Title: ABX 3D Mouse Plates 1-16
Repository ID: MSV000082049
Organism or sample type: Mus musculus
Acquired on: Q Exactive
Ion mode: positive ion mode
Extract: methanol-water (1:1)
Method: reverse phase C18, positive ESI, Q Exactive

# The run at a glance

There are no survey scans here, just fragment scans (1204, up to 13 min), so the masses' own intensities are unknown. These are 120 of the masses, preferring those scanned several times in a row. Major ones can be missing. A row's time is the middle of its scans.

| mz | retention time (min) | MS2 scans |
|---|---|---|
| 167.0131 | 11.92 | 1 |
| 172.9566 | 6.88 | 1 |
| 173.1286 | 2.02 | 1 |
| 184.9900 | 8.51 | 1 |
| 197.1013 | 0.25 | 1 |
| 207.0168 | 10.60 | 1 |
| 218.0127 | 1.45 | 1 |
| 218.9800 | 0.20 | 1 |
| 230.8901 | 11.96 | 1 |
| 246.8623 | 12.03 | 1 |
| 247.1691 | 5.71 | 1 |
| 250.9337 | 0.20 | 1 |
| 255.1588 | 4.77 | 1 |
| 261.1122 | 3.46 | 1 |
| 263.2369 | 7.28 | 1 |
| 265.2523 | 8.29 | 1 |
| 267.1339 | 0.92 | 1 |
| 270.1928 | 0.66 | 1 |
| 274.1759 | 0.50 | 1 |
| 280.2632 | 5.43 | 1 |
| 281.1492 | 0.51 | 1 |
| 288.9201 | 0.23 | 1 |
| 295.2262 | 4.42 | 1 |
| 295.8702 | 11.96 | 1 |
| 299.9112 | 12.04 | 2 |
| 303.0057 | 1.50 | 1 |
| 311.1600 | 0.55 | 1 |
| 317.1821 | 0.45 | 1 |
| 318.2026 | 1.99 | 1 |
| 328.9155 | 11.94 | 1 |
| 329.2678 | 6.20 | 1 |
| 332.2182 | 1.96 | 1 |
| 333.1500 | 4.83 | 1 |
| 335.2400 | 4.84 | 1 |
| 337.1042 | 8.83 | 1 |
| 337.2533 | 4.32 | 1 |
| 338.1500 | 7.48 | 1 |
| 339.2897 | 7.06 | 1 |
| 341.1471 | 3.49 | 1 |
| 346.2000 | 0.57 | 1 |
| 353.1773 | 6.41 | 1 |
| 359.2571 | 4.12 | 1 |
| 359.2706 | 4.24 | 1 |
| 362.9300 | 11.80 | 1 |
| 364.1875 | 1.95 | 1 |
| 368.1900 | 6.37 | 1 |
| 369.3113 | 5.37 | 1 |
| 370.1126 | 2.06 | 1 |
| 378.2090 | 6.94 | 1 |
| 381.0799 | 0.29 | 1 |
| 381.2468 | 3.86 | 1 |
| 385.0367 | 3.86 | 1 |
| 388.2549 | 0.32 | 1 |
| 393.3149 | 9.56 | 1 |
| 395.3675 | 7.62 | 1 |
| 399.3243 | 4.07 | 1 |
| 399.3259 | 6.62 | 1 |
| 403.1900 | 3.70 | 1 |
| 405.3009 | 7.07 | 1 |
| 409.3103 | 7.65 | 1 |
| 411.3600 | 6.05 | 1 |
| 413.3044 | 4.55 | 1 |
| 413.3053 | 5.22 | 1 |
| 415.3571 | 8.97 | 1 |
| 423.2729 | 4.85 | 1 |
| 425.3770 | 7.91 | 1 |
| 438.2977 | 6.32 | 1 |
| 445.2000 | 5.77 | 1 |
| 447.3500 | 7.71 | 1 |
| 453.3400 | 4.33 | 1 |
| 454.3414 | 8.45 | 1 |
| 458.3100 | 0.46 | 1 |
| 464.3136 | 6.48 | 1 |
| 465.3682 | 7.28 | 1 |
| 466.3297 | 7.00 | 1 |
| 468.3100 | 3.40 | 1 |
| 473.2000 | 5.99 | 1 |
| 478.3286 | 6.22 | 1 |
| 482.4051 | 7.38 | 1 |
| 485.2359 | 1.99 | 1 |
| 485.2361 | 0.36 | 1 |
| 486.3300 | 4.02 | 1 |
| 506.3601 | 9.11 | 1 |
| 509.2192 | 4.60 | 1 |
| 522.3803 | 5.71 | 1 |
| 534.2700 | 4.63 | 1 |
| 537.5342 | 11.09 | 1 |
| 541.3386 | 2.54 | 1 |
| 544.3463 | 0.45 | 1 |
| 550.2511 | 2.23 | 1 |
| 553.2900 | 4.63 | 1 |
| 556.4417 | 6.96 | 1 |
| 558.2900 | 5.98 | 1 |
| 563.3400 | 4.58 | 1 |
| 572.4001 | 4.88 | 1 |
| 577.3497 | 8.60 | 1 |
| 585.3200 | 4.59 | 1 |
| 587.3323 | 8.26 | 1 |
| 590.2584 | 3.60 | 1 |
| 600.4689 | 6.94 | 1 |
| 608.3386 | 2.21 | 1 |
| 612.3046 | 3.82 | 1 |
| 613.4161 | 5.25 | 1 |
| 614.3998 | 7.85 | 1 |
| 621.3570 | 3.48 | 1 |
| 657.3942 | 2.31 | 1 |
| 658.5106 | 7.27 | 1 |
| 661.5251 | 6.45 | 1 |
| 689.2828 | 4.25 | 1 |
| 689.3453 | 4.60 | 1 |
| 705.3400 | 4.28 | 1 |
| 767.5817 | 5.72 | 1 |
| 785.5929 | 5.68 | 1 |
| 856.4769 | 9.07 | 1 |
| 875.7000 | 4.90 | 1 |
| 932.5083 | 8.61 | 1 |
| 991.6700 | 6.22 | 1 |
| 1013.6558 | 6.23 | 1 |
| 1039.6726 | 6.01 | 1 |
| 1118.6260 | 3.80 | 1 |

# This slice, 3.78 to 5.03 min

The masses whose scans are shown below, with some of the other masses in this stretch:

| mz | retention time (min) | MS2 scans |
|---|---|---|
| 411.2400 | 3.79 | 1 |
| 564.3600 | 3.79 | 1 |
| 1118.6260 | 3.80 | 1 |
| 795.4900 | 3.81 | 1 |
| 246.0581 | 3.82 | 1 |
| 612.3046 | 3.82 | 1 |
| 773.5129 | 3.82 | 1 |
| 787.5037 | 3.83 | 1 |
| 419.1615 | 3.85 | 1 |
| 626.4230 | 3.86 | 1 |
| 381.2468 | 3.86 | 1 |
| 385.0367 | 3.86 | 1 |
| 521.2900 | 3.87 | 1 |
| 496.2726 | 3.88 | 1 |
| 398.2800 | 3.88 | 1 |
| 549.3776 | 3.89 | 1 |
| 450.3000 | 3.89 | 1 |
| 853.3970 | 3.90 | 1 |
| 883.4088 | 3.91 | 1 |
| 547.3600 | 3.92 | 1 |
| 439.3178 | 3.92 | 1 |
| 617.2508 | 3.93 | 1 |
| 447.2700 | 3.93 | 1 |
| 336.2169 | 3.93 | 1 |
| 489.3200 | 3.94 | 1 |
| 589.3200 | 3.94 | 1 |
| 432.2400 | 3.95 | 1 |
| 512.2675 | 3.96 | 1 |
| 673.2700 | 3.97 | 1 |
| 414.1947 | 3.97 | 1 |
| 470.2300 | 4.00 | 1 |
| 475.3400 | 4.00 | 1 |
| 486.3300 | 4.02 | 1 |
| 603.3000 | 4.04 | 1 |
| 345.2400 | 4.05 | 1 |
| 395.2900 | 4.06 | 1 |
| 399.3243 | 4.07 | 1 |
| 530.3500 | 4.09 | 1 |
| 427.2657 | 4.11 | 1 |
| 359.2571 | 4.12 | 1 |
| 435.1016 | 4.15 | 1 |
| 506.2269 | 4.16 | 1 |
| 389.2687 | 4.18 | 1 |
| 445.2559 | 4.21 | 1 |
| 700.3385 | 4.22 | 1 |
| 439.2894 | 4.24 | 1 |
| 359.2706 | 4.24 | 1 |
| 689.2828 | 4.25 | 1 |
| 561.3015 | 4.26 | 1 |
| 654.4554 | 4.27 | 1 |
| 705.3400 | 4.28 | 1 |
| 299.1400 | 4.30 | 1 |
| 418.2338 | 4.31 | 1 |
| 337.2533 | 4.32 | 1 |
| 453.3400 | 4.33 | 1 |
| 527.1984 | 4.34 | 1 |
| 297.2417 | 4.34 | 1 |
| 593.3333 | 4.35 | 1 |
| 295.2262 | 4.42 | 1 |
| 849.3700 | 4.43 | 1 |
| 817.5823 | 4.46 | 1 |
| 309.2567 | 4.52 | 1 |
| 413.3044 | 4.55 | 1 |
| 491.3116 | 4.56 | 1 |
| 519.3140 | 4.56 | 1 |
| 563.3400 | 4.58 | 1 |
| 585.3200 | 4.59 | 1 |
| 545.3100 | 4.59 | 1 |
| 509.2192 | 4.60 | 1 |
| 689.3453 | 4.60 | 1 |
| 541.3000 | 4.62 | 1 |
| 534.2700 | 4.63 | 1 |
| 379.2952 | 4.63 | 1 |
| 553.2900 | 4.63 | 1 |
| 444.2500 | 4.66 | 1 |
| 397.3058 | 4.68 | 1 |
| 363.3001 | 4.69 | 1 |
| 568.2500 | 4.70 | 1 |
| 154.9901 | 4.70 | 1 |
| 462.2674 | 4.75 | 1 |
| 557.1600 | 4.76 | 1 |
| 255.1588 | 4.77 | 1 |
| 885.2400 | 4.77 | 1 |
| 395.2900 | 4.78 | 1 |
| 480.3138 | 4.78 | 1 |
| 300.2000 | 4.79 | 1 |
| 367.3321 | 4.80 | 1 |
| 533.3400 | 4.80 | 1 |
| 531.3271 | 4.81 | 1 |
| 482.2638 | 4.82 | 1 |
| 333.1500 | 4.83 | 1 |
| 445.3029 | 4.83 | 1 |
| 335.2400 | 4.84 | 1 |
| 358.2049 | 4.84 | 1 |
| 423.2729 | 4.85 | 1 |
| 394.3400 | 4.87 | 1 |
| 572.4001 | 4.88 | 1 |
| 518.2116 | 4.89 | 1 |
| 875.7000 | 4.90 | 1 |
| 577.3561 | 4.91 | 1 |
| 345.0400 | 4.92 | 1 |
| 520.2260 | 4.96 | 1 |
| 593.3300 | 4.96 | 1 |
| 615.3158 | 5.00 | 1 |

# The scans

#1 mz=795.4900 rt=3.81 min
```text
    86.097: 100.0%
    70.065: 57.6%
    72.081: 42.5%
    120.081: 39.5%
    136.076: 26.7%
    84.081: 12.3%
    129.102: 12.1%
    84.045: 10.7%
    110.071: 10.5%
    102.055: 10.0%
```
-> Low-mass fragments fit 136.076 C8H10NO+, 129.102 C6H13N2O+, 120.081 C8H10N+, 110.071 C5H8N3+, 102.055 C4H8NO2+, 86.097 C5H12N+, 84.081 C5H10N+, 84.045 C4H6NO+, 72.081 C4H10N+, 70.065 C4H8N+. Formula: undetermined. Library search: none.

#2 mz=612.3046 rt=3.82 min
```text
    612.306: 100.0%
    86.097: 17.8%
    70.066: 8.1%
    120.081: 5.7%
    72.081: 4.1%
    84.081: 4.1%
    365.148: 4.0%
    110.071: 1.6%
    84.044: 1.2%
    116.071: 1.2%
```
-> Low-mass fragments fit 120.081 C8H10N+, 116.071 C5H10NO2+, 110.071 C5H8N3+, 86.097 C5H12N+, 84.081 C5H10N+, 84.044 C4H6NO+, 72.081 C4H10N+, 70.066 C4H8N+. Formula: undetermined. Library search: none.

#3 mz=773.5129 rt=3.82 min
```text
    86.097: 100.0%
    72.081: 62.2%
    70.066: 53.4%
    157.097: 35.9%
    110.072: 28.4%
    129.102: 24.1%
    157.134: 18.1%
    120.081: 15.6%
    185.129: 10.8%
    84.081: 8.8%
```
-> Low-mass fragments fit 157.134 C8H17N2O+, 157.097 C7H13N2O2+, 120.081 C8H10N+, 110.072 C5H8N3+, 86.097 C5H12N+, 84.081 C5H10N+, 72.081 C4H10N+, 70.066 C4H8N+. Formula: undetermined. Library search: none.

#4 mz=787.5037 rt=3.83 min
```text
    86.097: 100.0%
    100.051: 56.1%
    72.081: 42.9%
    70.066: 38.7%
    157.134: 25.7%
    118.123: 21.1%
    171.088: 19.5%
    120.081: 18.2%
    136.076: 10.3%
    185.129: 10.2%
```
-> Low-mass fragments fit 171.088 C6H11N4O2+, 157.134 C8H17N2O+, 136.076 C8H10NO+, 120.081 C8H10N+, 118.123 C6H16NO+, 100.051 C3H6N3O+, 86.097 C5H12N+, 72.081 C4H10N+, 70.066 C4H8N+. Formula: undetermined. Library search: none.

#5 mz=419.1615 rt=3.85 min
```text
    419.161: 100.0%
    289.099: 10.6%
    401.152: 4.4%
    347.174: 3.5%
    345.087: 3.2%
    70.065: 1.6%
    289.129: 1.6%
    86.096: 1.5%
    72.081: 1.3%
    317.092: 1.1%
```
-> Ion C19H28N2NaO5S+, likely [M+Na]+ of C19H28N2O5S; structure open. (p = 0.91).
Peaks: 70.065 C4H8N+ | 72.081 C4H10N+ | 86.096 C5H12N+ | 289.099 C13H18N2NaO2S+ | 289.129 C14H20NNaO4+• | 317.092 C14H18N2NaO3S+ | 345.087 C15H18N2NaO4S+ (C4H10O lost) | 347.174 C19H25NO5+• | 401.152 C19H26N2NaO4S+ (H2O lost) | 419.161 precursor
Structure candidates for C19H28N2O5S [M+Na]+, most likely first: CC(C)(CO)C(O)C(=O)NCCC(=O)NCCSC(=O)Cc1ccccc1 (in silico) (21%) | other (79%)

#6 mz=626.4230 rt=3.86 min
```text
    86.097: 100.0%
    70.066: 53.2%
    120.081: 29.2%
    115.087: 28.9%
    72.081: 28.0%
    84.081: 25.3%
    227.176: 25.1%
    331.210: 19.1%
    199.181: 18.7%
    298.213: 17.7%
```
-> Ion C30H56N7O7+, likely [M+H]+ of C30H55N7O7; structure open. (p = 0.91). Class: Carboxylic acids and derivatives. A better scan would help confirm this.
Peaks: 70.066 C4H8N+ | 72.081 C4H10N+ | 84.081 C5H10N+ | 86.097 C5H12N+ | 115.087 C5H11N2O+ | 120.081 C8H10N+ | 199.181 C11H23N2O+ | 227.176 C12H23N2O2+ | 298.213 C15H28N3O3+ | 331.210 C13H27N6O4+

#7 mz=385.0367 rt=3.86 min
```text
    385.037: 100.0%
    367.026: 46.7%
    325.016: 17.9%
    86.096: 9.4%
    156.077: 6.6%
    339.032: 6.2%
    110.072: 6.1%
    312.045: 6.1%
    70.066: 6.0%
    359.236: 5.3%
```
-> Neutral losses: H2O to 367.026, CH2O2 to 339.032, C2H4O2 to 325.016. Low-mass fragments fit 156.077 C6H10N3O2+, 110.072 C5H8N3+, 86.096 C5H12N+, 70.066 C4H8N+. Formula candidates: C14H14ClN4O5S+ 0.14. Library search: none.

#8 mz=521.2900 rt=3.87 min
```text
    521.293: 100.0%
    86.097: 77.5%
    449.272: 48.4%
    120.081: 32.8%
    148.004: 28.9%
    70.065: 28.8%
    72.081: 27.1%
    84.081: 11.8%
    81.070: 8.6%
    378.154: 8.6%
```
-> Low-mass fragments fit 120.081 C8H10N+, 86.097 C5H12N+, 84.081 C5H10N+, 81.070 C6H9+, 72.081 C4H10N+, 70.065 C4H8N+. Formula: undetermined. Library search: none.

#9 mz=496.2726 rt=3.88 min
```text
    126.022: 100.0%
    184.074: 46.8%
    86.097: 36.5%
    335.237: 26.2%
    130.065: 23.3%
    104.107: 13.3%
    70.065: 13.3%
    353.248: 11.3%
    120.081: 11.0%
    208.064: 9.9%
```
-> Formula candidates: C26H42NO6S+ 0.90. Assuming C26H42NO6S+: assigned ions: 353.248 C24H33O2+, 335.237 C24H31O+, 208.064 C7H14NO4S+, 130.065 C9H8N+, 126.022 C2H8NO3S+, 120.081 C8H10N+, 104.107 C5H14NO+, 86.097 C5H12N+, 70.065 C4H8N+. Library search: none. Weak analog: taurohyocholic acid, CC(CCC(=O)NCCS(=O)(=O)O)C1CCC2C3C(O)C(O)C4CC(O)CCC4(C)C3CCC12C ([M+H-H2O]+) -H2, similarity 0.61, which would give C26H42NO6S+.

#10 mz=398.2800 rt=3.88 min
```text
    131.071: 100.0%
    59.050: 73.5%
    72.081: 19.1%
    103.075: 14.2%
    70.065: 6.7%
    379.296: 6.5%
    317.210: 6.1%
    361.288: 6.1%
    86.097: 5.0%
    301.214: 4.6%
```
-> Low-mass fragments fit 131.071 C6H11O3+, 103.075 C5H11O2+, 86.097 C5H12N+, 72.081 C4H10N+, 70.065 C4H8N+, 59.050 C3H7O+. Formula: undetermined. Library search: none.

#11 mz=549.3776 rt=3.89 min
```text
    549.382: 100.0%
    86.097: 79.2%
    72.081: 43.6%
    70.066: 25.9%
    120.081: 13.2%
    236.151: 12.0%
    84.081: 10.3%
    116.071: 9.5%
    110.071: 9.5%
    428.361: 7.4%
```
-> Low-mass fragments fit 120.081 C8H10N+, 116.071 C5H10NO2+, 110.071 C5H8N3+, 86.097 C5H12N+, 84.081 C5H10N+, 72.081 C4H10N+, 70.066 C4H8N+. Formula: undetermined. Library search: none.

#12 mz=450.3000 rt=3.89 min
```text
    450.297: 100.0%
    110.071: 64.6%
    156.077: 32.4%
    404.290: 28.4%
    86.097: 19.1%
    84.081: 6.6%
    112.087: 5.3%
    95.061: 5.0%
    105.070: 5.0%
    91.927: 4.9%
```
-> Low-mass fragments fit 156.077 C6H10N3O2+, 112.087 C5H10N3+, 110.071 C5H8N3+, 105.070 C8H9+, 95.061 C5H7N2+, 86.097 C5H12N+, 84.081 C5H10N+. Formula: undetermined. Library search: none.

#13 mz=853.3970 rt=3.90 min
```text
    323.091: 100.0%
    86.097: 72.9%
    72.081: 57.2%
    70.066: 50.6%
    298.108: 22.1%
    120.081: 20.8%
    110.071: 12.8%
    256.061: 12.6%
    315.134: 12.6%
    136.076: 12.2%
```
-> Low-mass fragments fit 136.076 C8H10NO+, 120.081 C8H10N+, 110.071 C5H8N3+, 86.097 C5H12N+, 72.081 C4H10N+, 70.066 C4H8N+. Formula: undetermined. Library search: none.

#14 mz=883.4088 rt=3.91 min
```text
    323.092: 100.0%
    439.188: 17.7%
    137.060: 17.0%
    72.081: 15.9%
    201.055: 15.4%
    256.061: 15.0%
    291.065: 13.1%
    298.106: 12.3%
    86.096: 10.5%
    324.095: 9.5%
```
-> Low-mass fragments fit 86.096 C5H12N+, 72.081 C4H10N+. Formula: undetermined. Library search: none.

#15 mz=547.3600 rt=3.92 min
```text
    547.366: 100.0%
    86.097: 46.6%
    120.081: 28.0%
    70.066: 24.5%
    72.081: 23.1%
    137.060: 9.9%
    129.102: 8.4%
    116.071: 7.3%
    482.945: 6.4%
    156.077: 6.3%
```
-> Ion formula probably C30H48N3O6+. What was isolated is the M+1 isotope of that ion. (p = 0.69)

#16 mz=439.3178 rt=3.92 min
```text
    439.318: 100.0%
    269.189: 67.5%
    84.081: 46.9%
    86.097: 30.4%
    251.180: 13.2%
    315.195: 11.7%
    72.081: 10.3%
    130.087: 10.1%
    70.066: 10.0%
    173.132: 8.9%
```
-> Ion formula probably C24H43N2O5+. A better scan would help confirm this. (p = 0.70).
Peaks: 70.066 C4H8N+ | 72.081 C4H10N+ | 84.081 C5H10N+ | 86.097 C5H12N+ | 130.087 C6H12NO2+ | 173.132 C13H17+ | 439.318 precursor

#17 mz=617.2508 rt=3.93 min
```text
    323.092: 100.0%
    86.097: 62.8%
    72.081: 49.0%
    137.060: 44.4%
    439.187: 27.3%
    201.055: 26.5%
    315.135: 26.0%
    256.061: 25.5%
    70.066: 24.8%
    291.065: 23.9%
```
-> Low-mass fragments fit 86.097 C5H12N+, 72.081 C4H10N+, 70.066 C4H8N+. Formula: undetermined. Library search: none.

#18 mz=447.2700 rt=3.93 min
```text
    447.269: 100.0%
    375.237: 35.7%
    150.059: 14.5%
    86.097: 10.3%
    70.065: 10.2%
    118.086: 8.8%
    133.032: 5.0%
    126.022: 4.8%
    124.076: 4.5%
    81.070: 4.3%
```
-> Low-mass fragments fit 118.086 C5H12NO2+, 86.097 C5H12N+, 81.070 C6H9+, 70.065 C4H8N+. Formula: undetermined. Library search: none.

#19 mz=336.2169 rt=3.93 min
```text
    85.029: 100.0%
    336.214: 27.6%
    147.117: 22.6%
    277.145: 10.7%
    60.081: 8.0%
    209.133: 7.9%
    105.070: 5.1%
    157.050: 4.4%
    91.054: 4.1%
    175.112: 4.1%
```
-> Composition C19H30NO4+; not identified further. (p = 1.00). Class: Fatty Acyls.
Peaks: 60.081 C3H10N+ | 85.029 C4H5O2+ | 91.054 C7H7+ | 105.070 C8H9+ | 147.117 C11H15+ | 157.050 C7H9O4+ | 175.112 C12H15O+ | 209.133 C16H17+ | 277.145 C16H21O4+ (C3H9N lost) | 336.214 precursor

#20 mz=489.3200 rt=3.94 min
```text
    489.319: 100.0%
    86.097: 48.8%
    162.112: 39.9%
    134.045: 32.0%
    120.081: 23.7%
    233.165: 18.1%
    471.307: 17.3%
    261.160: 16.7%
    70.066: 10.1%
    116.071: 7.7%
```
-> Low-mass fragments fit 120.081 C8H10N+, 116.071 C5H10NO2+, 86.097 C5H12N+, 70.066 C4H8N+. Formula: undetermined. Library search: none.

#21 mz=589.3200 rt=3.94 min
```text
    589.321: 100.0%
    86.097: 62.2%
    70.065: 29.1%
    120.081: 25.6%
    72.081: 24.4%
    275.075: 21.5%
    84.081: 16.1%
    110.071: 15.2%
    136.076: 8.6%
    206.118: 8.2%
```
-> Low-mass fragments fit 136.076 C8H10NO+, 120.081 C8H10N+, 110.071 C5H8N3+, 86.097 C5H12N+, 84.081 C5H10N+, 72.081 C4H10N+, 70.065 C4H8N+. Formula: undetermined. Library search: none.

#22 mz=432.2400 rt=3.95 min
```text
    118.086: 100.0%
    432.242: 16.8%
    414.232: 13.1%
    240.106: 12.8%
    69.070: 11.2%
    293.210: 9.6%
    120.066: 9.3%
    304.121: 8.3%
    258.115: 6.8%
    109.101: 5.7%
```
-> Ion formula probably C21H38NO6S+. A better scan would help confirm this. (p = 0.65).
Peaks: 69.070 C5H9+ | 109.101 C8H13+ | 118.086 C5H12NO2+ | 120.066 C4H10NO3+ | 240.106 C12H18NO2S+ | 258.115 C12H20NO3S+ | 304.121 C13H22NO5S+ | 414.232 C21H36NO5S+ (H2O lost) | 432.242 precursor

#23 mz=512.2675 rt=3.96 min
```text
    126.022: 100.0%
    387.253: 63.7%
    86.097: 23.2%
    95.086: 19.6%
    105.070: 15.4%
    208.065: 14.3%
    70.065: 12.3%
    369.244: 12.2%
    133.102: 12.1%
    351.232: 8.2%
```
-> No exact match. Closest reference: taurohyocholic acid, CC(CCC(=O)NCCS(=O)(=O)O)C1CCC2C3C(O)C(O)C4CC(O)CCC4(C)C3CCC12C ([M+H-2H2O]+ 480.2778), shifted by +31.9898 (+O2). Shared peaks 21, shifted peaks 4. Ion formula C26H42NO7S+. Treat the relationship as a lead only.
Peaks: 95.086 C7H11+ | 105.070 C8H9+ | 126.022 C2H8NO3S+ | 133.102 C10H13+ | 208.065 C7H14NO4S+ | 351.232 C24H31O2+ | 369.244 C24H33O3+ | 387.253 C24H35O4+

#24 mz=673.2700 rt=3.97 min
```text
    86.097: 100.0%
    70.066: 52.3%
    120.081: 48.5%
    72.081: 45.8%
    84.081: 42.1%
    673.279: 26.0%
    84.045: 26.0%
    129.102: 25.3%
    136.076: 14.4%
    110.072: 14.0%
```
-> Ion formula probably C35H42N2NaO10+. Another ion of the same compound would help confirm this. (p = 0.58).
Peaks: 70.066 C4H8N+ | 72.081 C4H10N+ | 84.045 C4H6NO+ | 84.081 C5H10N+ | 86.097 C5H12N+ | 120.081 C8H10N+ | 129.102 C6H13N2O+ | 136.076 C8H10NO+ | 673.279 precursor

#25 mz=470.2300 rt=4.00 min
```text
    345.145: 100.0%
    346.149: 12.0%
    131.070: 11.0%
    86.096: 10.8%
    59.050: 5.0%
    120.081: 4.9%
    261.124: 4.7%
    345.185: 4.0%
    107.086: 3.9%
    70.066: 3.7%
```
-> Low-mass fragments fit 131.070 C6H11O3+, 86.096 C5H12N+. Formula: undetermined. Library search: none.

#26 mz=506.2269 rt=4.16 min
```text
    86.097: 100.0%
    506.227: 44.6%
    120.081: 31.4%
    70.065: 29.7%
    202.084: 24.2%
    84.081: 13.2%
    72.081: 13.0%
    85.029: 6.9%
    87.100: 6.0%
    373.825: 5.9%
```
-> Ion formula probably C24H38NNaO7P+. Another ion of the same compound would help confirm this. (p = 0.63).
Peaks: 70.065 C4H8N+ | 72.081 C4H10N+ | 84.081 C5H10N+ | 85.029 C4H5O2+ | 86.097 C5H12N+ | 120.081 C8H10N+ | 506.227 precursor

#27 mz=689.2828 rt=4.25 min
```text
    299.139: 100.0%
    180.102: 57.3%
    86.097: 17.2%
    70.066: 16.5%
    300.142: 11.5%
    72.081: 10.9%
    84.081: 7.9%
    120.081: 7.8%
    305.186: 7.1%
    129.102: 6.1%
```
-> Low-mass fragments fit 129.102 C6H13N2O+, 120.081 C8H10N+, 86.097 C5H12N+, 84.081 C5H10N+, 72.081 C4H10N+, 70.066 C4H8N+. Formula: undetermined. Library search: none.

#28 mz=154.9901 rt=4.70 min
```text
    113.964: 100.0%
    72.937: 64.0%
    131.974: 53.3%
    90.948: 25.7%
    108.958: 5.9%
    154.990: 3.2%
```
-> Reads as inorganic or metal-containing ion. (p = 0.80)

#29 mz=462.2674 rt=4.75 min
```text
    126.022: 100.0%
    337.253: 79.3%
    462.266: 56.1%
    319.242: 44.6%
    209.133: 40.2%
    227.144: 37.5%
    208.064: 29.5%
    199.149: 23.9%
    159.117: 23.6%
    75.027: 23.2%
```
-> Ion formula probably C26H40NO4S+. Possibly formed in the source. (p = 0.64).
Peaks: 75.027 C3H7S+ | 126.022 C2H8NO3S+ | 159.117 C12H15+ | 199.149 C15H19+ | 208.064 C7H14NO4S+ | 209.133 C16H17+ | 227.144 C16H19O+ | 319.242 C24H31+ | 337.253 C24H33O+ | 462.266 precursor

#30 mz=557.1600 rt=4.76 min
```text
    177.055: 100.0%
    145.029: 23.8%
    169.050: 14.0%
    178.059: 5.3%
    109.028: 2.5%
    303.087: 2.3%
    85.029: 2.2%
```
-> Formula candidates: C23H29N2O14+ 0.29. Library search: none.

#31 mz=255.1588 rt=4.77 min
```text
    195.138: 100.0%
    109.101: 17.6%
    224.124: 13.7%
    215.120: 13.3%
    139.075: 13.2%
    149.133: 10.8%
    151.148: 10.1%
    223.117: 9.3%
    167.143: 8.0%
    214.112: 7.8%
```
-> Ion C14H23O4+, likely [M+H]+ of C14H22O4; structure open. (p = 0.86).
Peaks: 109.101 C8H13+ | 139.075 C8H11O2+ | 149.133 C11H17+ | 151.148 C11H19+ | 167.143 C11H19O+ (C3H4O3 lost) | 195.138 C12H19O2+ (C2H4O2 lost)

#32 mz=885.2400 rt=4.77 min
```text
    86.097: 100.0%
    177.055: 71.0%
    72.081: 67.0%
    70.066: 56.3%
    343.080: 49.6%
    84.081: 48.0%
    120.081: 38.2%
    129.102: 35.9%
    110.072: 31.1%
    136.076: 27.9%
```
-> Low-mass fragments fit 136.076 C8H10NO+, 129.102 C6H13N2O+, 120.081 C8H10N+, 110.072 C5H8N3+, 86.097 C5H12N+, 84.081 C5H10N+, 72.081 C4H10N+, 70.066 C4H8N+. Formula: undetermined. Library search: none.

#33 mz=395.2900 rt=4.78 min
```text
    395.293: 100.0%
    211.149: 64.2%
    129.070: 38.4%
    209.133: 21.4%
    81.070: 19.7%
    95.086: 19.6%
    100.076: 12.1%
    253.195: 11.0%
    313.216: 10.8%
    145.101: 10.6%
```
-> Ion C22H39N2O4+, likely [M+H]+ of C22H38N2O4; structure open. A better scan would help confirm this. (p = 0.77).
Peaks: 81.070 C6H9+ | 95.086 C7H11+ | 100.076 C5H10NO+ | 129.070 C10H9+ | 145.101 C11H13+ | 209.133 C16H17+ | 211.149 C16H19+ | 253.195 C19H25+ | 313.216 C21H29O2+ | 395.293 precursor

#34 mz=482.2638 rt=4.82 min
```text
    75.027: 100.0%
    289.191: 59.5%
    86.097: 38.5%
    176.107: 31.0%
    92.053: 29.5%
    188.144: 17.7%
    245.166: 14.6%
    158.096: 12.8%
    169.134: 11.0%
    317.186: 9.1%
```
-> Low-mass fragments fit 169.134 C9H17N2O+, 158.096 C11H12N+, 86.097 C5H12N+. Formula: undetermined. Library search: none.

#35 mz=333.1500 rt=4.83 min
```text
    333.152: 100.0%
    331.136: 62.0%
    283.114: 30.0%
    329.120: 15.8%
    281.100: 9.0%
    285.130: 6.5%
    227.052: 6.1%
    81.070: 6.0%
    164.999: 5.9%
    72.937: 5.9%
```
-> Low-mass fragments fit 81.070 C6H9+. Formula: undetermined. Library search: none.

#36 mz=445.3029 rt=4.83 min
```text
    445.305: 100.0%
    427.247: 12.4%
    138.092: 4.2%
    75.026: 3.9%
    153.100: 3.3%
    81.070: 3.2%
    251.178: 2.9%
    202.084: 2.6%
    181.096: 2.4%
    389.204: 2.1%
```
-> Low-mass fragments fit 138.092 C8H12NO+, 81.070 C6H9+. Formula: undetermined. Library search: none.

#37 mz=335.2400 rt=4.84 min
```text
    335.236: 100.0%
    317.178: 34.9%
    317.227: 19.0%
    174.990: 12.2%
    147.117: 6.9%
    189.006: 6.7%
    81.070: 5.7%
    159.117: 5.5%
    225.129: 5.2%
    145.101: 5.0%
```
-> Low-mass fragments fit 159.117 C12H15+, 147.117 C11H15+, 145.101 C11H13+, 81.070 C6H9+. Formula: undetermined. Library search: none.

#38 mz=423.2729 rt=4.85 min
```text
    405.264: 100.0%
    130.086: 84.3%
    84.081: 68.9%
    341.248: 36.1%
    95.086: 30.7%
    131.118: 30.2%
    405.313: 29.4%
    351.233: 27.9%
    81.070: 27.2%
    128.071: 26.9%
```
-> Neutral losses: H2O to 405.264. Low-mass fragments fit 131.118 C6H15N2O+, 130.086 C6H12NO2+, 128.071 C6H10NO2+, 95.086 C7H11+, 84.081 C5H10N+, 81.070 C6H9+. Formula: undetermined. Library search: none.

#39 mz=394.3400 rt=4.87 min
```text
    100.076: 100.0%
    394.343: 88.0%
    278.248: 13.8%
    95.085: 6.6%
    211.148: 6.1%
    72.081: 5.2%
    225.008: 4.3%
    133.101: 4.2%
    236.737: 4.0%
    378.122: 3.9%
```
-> Low-mass fragments fit 100.076 C5H10NO+, 95.085 C7H11+, 72.081 C4H10N+. Formula: undetermined. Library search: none.

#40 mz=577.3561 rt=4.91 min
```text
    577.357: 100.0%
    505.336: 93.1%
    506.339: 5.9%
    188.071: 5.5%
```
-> Tentatively CCCCCCCCOCCOCCOCCOCCOCCOCCOCCOCCOCCC(=O)O (C27H54O11, [M+Na]+). (p = 0.50).
Structure candidates for C27H54O11 [M+Na]+, most likely first: CCCCCCCCOCCOCCOCCOCCOCCOCCOCCOCCOCCC(=O)O (50%) | other (50%)

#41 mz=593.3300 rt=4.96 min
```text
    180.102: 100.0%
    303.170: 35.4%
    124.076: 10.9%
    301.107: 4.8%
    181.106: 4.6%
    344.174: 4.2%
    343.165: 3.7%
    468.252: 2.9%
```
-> Elutes with scan 40, and the two masses fit one molecule, C27H54O11, as [M+Na]+ there and [M+K]+ here. Going by this scan only: Tentatively Urobilinogen, CCC1=C(C)C(Cc2[nH]c(Cc3[nH]c(CC4NC(=O)C(C)=C4CC)c(C)c3CCC(=O)O)c(CCC(=O)O)c2C)NC1=O (C33H44N4O6, [M+H]+). (p = 0.70). Class: Tetrapyrroles and derivatives.
Peaks: 124.076 C7H10NO+ | 180.102 C10H14NO2+ | 303.170 C17H23N2O3+
Structure candidates for C33H44N4O6 [M+H]+, most likely first: Urobilinogen, CCC1=C(C)C(Cc2[nH]c(Cc3[nH]c(CC4NC(=O)C(C)=C4CC)c(C)c3CCC(=O)O)c(CCC(=O)O)c2C)NC1=O (70%) | CCC1=C(C)C(Cc2[nH]c(Cc3[nH]c(CC4NC(=O)C(CC)=C4C)c(C)c3CCC(=O)O)c(CCC(=O)O)c2C)NC1=O (6%) | other (24%)

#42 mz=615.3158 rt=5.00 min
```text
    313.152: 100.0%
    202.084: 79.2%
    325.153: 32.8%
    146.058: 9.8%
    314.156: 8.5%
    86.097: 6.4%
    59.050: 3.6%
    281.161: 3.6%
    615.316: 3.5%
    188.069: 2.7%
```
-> [M+Na]+ of C33H44N4O6, probably Urobilinogen, CCC1=C(C)C(Cc2[nH]c(Cc3[nH]c(CC4NC(=O)C(C)=C4CC)c(C)c3CCC(=O)O)c(CCC(=O)O)c2C)NC1=O. (p = 0.73). Class: Tetrapyrroles and derivatives.
Peaks: 86.097 C5H12N+ | 146.058 C7H9NNaO+ | 202.084 C10H13NNaO2+ | 325.153 C17H22N2NaO3+ | 615.316 precursor
Structure candidates for C33H44N4O6 [M+Na]+, most likely first: Urobilinogen, CCC1=C(C)C(Cc2[nH]c(Cc3[nH]c(CC4NC(=O)C(C)=C4CC)c(C)c3CCC(=O)O)c(CCC(=O)O)c2C)NC1=O (73%) | CCC1=C(C)C(Cc2[nH]c(Cc3[nH]c(CC4NC(=O)C(CC)=C4C)c(C)c3CCC(=O)O)c(CCC(=O)O)c2C)NC1=O (8%) | other (19%)

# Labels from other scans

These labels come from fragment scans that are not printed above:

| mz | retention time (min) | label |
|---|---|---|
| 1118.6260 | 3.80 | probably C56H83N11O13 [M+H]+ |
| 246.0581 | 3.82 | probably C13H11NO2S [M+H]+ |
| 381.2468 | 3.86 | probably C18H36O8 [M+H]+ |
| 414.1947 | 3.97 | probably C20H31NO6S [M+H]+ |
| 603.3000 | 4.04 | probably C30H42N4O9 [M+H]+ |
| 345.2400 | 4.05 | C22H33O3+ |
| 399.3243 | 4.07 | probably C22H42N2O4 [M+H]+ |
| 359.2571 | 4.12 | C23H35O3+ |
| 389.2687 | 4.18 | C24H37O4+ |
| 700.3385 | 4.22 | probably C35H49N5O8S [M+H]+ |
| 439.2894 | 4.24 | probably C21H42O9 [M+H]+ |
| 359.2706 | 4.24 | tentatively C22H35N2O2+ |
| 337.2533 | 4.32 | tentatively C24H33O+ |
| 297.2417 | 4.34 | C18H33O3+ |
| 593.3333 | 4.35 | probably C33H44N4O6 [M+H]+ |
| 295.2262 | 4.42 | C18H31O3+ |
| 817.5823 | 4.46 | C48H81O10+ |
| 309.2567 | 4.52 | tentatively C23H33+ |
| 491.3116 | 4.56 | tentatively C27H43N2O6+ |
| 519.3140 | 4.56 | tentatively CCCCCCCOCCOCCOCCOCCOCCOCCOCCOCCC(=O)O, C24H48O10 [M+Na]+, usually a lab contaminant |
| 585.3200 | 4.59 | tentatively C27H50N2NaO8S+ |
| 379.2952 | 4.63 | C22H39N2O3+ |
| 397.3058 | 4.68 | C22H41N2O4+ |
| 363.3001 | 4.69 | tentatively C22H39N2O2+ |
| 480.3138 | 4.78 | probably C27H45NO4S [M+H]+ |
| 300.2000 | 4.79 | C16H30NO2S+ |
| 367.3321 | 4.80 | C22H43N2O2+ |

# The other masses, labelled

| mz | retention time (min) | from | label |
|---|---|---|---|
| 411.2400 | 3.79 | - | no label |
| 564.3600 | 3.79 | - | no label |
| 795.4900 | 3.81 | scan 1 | no label |
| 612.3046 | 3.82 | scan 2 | no label |
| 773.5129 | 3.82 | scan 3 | no label |
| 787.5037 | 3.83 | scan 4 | no label |
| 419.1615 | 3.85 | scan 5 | probably C19H28N2O5S [M+Na]+ |
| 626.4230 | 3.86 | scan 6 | probably C30H55N7O7 [M+H]+ |
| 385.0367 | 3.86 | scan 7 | no label |
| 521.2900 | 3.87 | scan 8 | no label |
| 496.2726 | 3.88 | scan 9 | no label |
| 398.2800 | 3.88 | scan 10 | no label |
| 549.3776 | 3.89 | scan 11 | no label |
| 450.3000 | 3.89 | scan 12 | no label |
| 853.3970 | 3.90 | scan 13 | no label |
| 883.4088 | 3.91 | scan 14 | no label |
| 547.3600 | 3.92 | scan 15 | perhaps an isotope peak of C30H48N3O6+ |
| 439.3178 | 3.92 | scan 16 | tentatively C24H43N2O5+ |
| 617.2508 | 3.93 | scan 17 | no label |
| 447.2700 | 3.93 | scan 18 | no label |
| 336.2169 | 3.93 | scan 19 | C19H30NO4+ |
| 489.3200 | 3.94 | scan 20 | no label |
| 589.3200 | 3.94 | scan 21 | no label |
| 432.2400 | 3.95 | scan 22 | tentatively C21H38NO6S+ |
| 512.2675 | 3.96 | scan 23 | C26H42NO7S+ |
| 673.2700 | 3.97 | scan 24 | tentatively C35H42N2NaO10+ |
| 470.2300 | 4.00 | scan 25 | no label |
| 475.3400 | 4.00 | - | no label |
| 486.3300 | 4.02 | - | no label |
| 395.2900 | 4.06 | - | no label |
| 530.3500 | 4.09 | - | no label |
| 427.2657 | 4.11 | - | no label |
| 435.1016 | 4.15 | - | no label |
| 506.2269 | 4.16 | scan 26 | tentatively C24H38NNaO7P+ |
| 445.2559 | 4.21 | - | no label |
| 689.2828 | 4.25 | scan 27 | no label |
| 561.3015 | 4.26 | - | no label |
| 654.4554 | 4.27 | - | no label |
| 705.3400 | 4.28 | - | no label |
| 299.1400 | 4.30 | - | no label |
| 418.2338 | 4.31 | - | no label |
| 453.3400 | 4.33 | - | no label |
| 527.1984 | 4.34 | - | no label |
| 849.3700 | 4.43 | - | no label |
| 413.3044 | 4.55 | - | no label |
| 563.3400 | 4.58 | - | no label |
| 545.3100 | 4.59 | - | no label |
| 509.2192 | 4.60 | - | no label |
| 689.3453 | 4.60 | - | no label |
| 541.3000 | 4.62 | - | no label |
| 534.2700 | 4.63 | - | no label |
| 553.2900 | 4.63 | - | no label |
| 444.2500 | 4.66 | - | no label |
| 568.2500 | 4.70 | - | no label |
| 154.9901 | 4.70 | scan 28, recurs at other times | probably an inorganic or metal-containing ion (perhaps background, or a peak's tail) |
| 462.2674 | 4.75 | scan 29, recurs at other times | tentatively C26H40NO4S+ (perhaps background, or a peak's tail) |
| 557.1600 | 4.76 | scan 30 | no label |
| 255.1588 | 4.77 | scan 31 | probably C14H22O4 [M+H]+ |
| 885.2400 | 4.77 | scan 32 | no label |
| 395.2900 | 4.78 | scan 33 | probably C22H38N2O4 [M+H]+ |
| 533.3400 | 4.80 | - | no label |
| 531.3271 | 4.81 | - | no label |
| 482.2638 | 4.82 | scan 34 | no label |
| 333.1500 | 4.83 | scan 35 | no label |
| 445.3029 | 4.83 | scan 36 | no label |
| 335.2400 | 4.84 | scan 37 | no label |
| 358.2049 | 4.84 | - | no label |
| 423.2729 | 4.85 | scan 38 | no label |
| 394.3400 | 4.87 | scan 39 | no label |
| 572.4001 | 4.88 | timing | probably [M+NH4]+ of the molecule that gives 577.3561 (tentatively CCCCCCCCOCCOCCOCCOCCOCCOCCOCCOCCOCCC(=O)O), usually a lab contaminant |
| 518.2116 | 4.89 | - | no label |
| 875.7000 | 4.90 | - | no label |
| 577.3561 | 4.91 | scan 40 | tentatively CCCCCCCCOCCOCCOCCOCCOCCOCCOCCOCCOCCC(=O)O, C27H54O11 [M+Na]+, usually a lab contaminant |
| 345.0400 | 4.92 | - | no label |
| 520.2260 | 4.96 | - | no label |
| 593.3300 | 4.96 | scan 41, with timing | tentatively Urobilinogen, C33H44N4O6 [M+H]+, though it may just be [M+K]+ of the molecule that gives 577.3561 (tentatively CCCCCCCCOCCOCCOCCOCCOCCOCCOCCOCCOCCC(=O)O), usually a lab contaminant |
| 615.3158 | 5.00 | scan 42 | likely Urobilinogen, C33H44N4O6 [M+Na]+ |

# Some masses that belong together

- At 4.91 min, 2 masses probably come from one molecule, tentatively CCCCCCCCOCCOCCOCCOCCOCCOCCOCCOCCOCCC(=O)O (C27H54O11), usually a lab contaminant: 577.3561 [M+Na]+ and 572.4001 [M+NH4]+.